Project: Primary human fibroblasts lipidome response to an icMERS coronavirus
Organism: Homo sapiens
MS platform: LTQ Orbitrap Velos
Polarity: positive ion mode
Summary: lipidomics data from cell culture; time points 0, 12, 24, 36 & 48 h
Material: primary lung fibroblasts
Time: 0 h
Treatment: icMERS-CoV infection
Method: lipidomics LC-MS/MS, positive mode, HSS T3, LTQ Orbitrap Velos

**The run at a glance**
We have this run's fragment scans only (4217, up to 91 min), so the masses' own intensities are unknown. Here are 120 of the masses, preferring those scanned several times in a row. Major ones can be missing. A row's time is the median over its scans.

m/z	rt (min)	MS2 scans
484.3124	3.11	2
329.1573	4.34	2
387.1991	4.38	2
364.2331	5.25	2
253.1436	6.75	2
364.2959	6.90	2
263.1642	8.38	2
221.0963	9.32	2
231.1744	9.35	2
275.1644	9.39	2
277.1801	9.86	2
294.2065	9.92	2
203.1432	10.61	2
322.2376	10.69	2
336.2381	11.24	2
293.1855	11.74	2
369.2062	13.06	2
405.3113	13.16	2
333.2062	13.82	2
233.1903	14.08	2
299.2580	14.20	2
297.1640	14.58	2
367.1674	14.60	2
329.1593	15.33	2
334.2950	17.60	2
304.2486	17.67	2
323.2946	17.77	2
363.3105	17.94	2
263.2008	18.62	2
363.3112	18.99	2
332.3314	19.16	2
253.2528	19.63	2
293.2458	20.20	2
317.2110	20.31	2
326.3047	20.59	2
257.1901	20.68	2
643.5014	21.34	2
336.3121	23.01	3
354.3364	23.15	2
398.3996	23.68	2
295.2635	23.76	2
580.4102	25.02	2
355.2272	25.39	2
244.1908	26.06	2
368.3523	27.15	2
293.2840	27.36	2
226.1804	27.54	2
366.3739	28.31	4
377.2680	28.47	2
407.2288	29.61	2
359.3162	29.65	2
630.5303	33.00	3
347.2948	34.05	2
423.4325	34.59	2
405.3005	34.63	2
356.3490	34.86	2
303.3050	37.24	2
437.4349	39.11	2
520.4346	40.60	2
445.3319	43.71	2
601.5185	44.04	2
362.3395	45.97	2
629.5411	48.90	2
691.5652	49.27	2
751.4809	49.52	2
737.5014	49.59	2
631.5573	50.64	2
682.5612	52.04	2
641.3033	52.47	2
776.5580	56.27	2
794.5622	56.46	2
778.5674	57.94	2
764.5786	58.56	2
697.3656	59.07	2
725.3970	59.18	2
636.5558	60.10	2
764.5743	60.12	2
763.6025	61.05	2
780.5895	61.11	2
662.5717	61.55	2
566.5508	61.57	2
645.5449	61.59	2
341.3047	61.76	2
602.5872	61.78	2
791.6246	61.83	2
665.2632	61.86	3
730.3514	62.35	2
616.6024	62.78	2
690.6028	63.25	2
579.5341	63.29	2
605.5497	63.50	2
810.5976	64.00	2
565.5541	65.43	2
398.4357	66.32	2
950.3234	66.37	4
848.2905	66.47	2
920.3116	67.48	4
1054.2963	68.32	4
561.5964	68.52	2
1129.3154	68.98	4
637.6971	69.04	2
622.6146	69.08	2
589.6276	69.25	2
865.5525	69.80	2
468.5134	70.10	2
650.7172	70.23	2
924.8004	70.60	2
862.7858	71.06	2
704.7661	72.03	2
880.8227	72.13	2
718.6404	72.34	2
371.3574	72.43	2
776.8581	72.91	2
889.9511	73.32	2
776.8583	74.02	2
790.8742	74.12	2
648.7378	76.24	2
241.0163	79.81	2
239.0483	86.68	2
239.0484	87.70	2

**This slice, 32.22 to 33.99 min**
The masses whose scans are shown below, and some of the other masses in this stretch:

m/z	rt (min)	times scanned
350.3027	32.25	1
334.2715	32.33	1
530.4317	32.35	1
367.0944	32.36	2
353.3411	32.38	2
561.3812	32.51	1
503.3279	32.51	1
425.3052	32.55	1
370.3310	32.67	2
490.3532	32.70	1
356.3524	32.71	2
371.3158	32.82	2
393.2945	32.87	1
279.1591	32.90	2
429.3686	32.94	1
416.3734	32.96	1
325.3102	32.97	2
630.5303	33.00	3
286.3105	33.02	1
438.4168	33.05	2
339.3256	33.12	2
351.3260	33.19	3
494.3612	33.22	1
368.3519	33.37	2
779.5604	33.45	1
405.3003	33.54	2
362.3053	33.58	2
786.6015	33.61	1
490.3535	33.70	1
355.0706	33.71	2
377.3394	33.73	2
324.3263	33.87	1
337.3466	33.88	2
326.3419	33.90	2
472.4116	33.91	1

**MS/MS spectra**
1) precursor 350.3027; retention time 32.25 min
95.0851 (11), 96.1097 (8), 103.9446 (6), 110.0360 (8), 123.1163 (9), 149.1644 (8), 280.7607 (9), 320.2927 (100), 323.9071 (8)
Best ion formula, uncertain: C20H41NNaO2+. Confidence 0.53.
Assigned peaks: m/z 95.0851 C7H11+; m/z 123.1163 C9H15+; m/z 320.2927 C19H39NNaO+ (CH2O lost)

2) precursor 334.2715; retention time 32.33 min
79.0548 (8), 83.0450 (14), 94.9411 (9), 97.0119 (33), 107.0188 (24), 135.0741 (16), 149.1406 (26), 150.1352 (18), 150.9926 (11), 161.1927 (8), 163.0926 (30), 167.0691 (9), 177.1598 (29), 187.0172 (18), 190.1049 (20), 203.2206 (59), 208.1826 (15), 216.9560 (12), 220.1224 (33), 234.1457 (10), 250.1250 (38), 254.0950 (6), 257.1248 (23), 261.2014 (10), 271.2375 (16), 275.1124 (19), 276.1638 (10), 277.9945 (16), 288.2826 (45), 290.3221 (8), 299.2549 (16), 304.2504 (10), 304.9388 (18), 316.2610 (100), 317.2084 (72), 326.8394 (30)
Mass differences fit H2O to 316.2610. Small ions: 79.0548 C6H7+.

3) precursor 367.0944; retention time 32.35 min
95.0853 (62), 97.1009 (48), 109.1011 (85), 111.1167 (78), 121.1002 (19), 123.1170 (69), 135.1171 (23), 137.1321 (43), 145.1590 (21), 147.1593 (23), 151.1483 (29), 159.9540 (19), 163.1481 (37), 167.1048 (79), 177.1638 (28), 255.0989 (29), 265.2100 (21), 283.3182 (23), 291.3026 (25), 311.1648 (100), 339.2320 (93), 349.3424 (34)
Small ions: 163.1481 C12H19+, 151.1483 C11H19+, 145.1590 C9H21O+, 137.1321 C10H17+, 135.1171 C10H15+, 123.1170 C9H15+, 111.1167 C8H15+, 109.1011 C8H13+, 97.1009 C7H13+, 95.0853 C7H11+.

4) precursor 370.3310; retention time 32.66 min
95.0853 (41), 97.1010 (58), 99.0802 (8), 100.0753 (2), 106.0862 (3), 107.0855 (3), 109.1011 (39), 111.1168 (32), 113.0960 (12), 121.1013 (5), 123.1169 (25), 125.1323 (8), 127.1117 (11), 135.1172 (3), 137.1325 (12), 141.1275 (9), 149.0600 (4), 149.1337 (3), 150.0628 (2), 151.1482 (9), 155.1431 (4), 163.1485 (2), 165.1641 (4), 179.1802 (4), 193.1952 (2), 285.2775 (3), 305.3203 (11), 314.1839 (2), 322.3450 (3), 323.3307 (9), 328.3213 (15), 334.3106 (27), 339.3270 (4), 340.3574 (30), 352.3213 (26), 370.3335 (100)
C22H44NO3+; most likely C22H43NO3 as [M+H]+. No structure assigned. Confidence 0.95.
Assigned peaks: m/z 95.0853 C7H11+; m/z 97.1010 C7H13+; m/z 99.0802 C6H11O+; m/z 106.0862 C4H12NO2+; m/z 107.0855 C8H11+; m/z 109.1011 C8H13+; m/z 111.1168 C8H15+; m/z 113.0960 C7H13O+; m/z 121.1013 C9H13+; m/z 123.1169 C9H15+; m/z 125.1323 C9H17+; m/z 127.1117 C8H15O+; m/z 135.1172 C10H15+; m/z 137.1325 C10H17+; m/z 141.1275 C9H17O+; m/z 151.1482 C11H19+; m/z 155.1431 C10H19O+; m/z 165.1641 C12H21+; m/z 179.1802 C13H23+ (C9H21NO3 lost); m/z 285.2775 C18H37O2+ (C4H7NO lost); m/z 328.3213 C20H42NO2+ (C2H2O lost); m/z 334.3106 C22H40NO+ (2 H2O lost); m/z 352.3213 C22H42NO2+ (H2O lost); m/z 370.3335 C22H44NO3+ (precursor)

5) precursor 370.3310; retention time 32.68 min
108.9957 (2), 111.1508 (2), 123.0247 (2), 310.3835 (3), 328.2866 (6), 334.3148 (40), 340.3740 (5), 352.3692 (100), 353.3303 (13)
Best ion formula, uncertain: C22H44NO3+. Much of the strong signal is not assigned to this ion.

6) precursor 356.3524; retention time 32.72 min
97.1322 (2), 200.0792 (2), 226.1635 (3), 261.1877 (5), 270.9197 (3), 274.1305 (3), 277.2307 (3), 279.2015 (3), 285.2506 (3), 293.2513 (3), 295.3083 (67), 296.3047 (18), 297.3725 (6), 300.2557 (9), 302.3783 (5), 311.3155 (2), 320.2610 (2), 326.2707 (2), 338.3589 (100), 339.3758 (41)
Best ion formula, uncertain: C22H46NO2+. Much of the strong signal is not assigned to this ion.

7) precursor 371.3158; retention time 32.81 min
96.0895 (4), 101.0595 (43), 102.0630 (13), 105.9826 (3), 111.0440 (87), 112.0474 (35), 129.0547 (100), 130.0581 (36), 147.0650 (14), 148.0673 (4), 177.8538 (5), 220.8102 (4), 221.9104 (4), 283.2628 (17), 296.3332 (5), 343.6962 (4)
[M+H]+ of C22H42O4; best candidate, uncertain: Di(2-ethylhexyl) adipate, CCCCC(CC)COC(=O)CCCCC(=O)OCC(CC)CCCC. Confidence 0.61. Class: Fatty Acyls.
Ranked candidates for C22H42O4 [M+H]+: Di(2-ethylhexyl) adipate, CCCCC(CC)COC(=O)CCCCC(=O)OCC(CC)CCCC, p=0.61; Dioctyl adipate, CCCCCCCCOC(=O)CCCCC(=O)OCCCCCCCC, p=0.08; something else, p=0.31
Assigned peaks: m/z 101.0595 C5H9O2+; m/z 111.0440 C6H7O2+; m/z 129.0547 C6H9O3+; m/z 147.0650 C6H11O4+; m/z 283.2628 C18H35O2+ (C4H8O2 lost)

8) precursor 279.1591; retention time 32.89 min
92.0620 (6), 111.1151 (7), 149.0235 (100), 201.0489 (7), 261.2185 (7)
C16H23O4+; most likely C16H22O4 as [M+H]+. No structure assigned. Confidence 0.80. Class: Benzene and substituted derivatives.
Assigned peaks: m/z 149.0235 C8H5O3+ (C8H18O lost)

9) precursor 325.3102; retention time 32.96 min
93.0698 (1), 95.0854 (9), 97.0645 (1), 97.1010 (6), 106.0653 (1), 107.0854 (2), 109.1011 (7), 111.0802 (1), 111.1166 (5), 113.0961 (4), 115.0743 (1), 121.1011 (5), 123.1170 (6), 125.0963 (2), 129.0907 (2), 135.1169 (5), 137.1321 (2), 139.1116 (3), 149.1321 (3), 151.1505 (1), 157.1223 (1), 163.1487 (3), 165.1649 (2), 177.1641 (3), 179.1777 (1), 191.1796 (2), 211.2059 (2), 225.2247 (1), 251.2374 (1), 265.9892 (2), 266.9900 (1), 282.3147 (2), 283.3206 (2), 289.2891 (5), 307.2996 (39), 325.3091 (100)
C21H41O2+; most likely C21H40O2 as [M+H]+. No structure assigned. Confidence 0.93. Class: Fatty Acyls.
Assigned peaks: m/z 95.0854 C7H11+; m/z 97.1010 C7H13+; m/z 107.0854 C8H11+; m/z 109.1011 C8H13+; m/z 111.1166 C8H15+; m/z 113.0961 C7H13O+; m/z 121.1011 C9H13+; m/z 123.1170 C9H15+; m/z 125.0963 C8H13O+; m/z 135.1169 C10H15+; m/z 137.1321 C10H17+ (C11H24O2 lost); m/z 139.1116 C9H15O+ (C12H26O lost); m/z 149.1321 C11H17+; m/z 163.1487 C12H19+; m/z 177.1641 C13H21+; m/z 211.2059 C14H27O+ (C7H14O lost); m/z 289.2891 C21H37+ (2 H2O lost); m/z 307.2996 C21H39O+ (H2O lost); m/z 325.3091 C21H41O2+ (precursor)

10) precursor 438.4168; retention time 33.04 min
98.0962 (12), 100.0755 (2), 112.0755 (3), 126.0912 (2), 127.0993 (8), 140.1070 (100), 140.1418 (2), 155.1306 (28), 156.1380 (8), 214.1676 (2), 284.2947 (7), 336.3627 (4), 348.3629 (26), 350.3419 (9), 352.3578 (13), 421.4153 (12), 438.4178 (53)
Small ions: 140.1070 C8H14NO+, 98.0962 C6H12N+.

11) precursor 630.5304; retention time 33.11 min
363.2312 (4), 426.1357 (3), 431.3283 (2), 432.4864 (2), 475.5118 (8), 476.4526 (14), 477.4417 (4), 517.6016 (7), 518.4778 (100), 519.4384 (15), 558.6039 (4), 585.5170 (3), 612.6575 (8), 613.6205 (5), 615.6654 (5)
Best ion formula, uncertain: C36H72NO7+. Confidence 0.60.
Assigned peaks: m/z 518.4778 C30H64NO5+ (C6H8O2 lost); m/z 519.4384 C33H59O4+

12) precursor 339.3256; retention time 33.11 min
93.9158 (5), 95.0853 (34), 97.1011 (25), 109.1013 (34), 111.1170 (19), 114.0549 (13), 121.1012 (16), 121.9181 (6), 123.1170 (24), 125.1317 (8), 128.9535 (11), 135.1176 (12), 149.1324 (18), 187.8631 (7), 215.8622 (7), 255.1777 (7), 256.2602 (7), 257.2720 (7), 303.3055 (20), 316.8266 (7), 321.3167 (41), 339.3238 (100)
The ion is C22H43O2+. Confidence 1.00. Class: Fatty Acyls.
Assigned peaks: m/z 95.0853 C7H11+; m/z 97.1011 C7H13+; m/z 109.1013 C8H13+; m/z 111.1170 C8H15+; m/z 121.1012 C9H13+; m/z 123.1170 C9H15+; m/z 125.1317 C9H17+; m/z 135.1176 C10H15+; m/z 149.1324 C11H17+; m/z 303.3055 C22H39+ (2 H2O lost); m/z 339.3238 C22H43O2+ (precursor)

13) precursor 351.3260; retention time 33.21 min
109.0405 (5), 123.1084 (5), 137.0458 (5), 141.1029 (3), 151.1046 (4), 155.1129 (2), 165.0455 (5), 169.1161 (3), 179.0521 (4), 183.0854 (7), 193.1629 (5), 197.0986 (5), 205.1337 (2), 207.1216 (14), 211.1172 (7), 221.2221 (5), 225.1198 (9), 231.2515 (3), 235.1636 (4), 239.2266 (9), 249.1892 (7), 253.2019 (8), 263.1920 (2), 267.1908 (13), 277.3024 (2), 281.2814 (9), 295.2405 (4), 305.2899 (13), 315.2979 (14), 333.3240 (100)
The ion is C23H43O2+. This scan alone may not settle the call. Much of the strong signal is not assigned to this ion.

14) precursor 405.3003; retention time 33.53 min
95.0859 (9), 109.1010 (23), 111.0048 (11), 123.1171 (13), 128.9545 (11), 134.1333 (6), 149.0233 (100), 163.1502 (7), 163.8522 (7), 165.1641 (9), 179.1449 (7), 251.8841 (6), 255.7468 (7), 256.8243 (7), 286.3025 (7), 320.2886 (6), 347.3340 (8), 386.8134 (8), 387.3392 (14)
Best ion formula, uncertain: C25H41O4+. Confidence 0.82.
Assigned peaks: m/z 95.0859 C7H11+; m/z 109.1010 C8H13+; m/z 123.1171 C9H15+; m/z 149.0233 C8H5O3+; m/z 165.1641 C12H21+

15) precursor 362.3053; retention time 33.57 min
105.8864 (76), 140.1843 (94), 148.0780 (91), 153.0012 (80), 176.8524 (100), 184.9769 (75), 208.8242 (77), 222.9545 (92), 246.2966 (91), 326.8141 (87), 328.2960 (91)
Best ion formula, uncertain: C23H40NO2+.

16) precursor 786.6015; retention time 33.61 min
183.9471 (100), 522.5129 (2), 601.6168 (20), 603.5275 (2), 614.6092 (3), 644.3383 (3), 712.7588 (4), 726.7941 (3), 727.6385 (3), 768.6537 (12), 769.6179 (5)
Best ion formula, uncertain: C44H85NO8P+. Much of the strong signal is not assigned to this ion.

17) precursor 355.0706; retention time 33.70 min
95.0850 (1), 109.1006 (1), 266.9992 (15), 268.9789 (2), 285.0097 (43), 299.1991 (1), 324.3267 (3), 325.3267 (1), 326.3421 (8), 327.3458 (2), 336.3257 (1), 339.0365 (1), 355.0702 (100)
Likely siloxane background ion. Confidence 0.95.

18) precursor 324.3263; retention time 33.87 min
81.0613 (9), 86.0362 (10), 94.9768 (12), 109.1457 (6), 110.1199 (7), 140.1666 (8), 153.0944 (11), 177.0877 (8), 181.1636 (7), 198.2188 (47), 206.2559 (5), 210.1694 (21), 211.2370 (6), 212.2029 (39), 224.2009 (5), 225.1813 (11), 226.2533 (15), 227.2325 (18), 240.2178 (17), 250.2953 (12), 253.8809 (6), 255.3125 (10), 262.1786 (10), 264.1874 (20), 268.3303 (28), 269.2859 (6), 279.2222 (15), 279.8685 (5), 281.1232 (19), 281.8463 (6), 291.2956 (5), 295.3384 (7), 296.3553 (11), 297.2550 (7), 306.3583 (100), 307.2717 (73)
The ion is C21H42NO+. This scan alone may not settle the call. Much of the strong signal is not assigned to this ion.

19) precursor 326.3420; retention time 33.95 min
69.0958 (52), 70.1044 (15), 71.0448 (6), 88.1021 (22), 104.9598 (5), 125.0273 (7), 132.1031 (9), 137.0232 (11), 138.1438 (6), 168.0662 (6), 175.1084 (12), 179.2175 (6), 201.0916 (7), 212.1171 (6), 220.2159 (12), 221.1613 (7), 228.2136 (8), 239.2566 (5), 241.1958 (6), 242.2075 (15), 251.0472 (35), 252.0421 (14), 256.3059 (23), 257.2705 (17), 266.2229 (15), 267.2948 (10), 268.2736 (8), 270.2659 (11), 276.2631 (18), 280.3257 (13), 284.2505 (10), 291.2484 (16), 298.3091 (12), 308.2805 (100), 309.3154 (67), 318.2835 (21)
Best ion formula, uncertain: C21H44NO+. Much of the strong signal is not assigned to this ion.

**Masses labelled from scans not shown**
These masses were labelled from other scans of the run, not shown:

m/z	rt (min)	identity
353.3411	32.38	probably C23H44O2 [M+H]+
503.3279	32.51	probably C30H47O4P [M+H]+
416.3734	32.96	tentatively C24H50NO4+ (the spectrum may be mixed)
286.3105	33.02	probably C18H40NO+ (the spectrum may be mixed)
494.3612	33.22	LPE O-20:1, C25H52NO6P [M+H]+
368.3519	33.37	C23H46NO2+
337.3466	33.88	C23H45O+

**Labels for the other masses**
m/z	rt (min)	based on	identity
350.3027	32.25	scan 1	tentatively C20H41NNaO2+
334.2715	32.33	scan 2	unknown
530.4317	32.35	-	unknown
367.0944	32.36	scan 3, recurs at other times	unknown (perhaps background, or a peak's tail)
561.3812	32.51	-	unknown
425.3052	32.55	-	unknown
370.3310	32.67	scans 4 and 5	probably C22H43NO3 [M+H]+
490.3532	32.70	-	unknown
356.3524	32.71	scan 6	tentatively C22H46NO2+ (the spectrum may be mixed)
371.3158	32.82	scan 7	tentatively Di(2-ethylhexyl) adipate, C22H42O4 [M+H]+, usually a lab contaminant
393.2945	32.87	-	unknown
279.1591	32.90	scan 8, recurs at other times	probably C16H22O4 [M+H]+ (perhaps background, or a peak's tail)
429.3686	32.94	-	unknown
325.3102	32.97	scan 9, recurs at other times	probably C21H40O2 [M+H]+ (perhaps background, or a peak's tail)
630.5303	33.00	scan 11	tentatively C36H72NO7+
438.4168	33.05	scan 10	unknown
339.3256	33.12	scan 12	C22H43O2+
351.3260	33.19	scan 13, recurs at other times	probably C23H43O2+ (the spectrum may be mixed) (perhaps background, or a peak's tail)
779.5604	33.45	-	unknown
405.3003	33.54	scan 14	tentatively C25H41O4+
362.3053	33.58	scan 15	tentatively C23H40NO2+
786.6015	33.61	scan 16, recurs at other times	tentatively C44H85NO8P+ (the spectrum may be mixed) (perhaps background, or a peak's tail)
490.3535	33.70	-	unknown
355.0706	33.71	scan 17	probably a siloxane background ion
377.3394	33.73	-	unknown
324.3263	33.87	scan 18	probably C21H42NO+ (the spectrum may be mixed)
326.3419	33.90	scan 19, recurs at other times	tentatively C21H44NO+ (the spectrum may be mixed) (perhaps background, or a peak's tail)
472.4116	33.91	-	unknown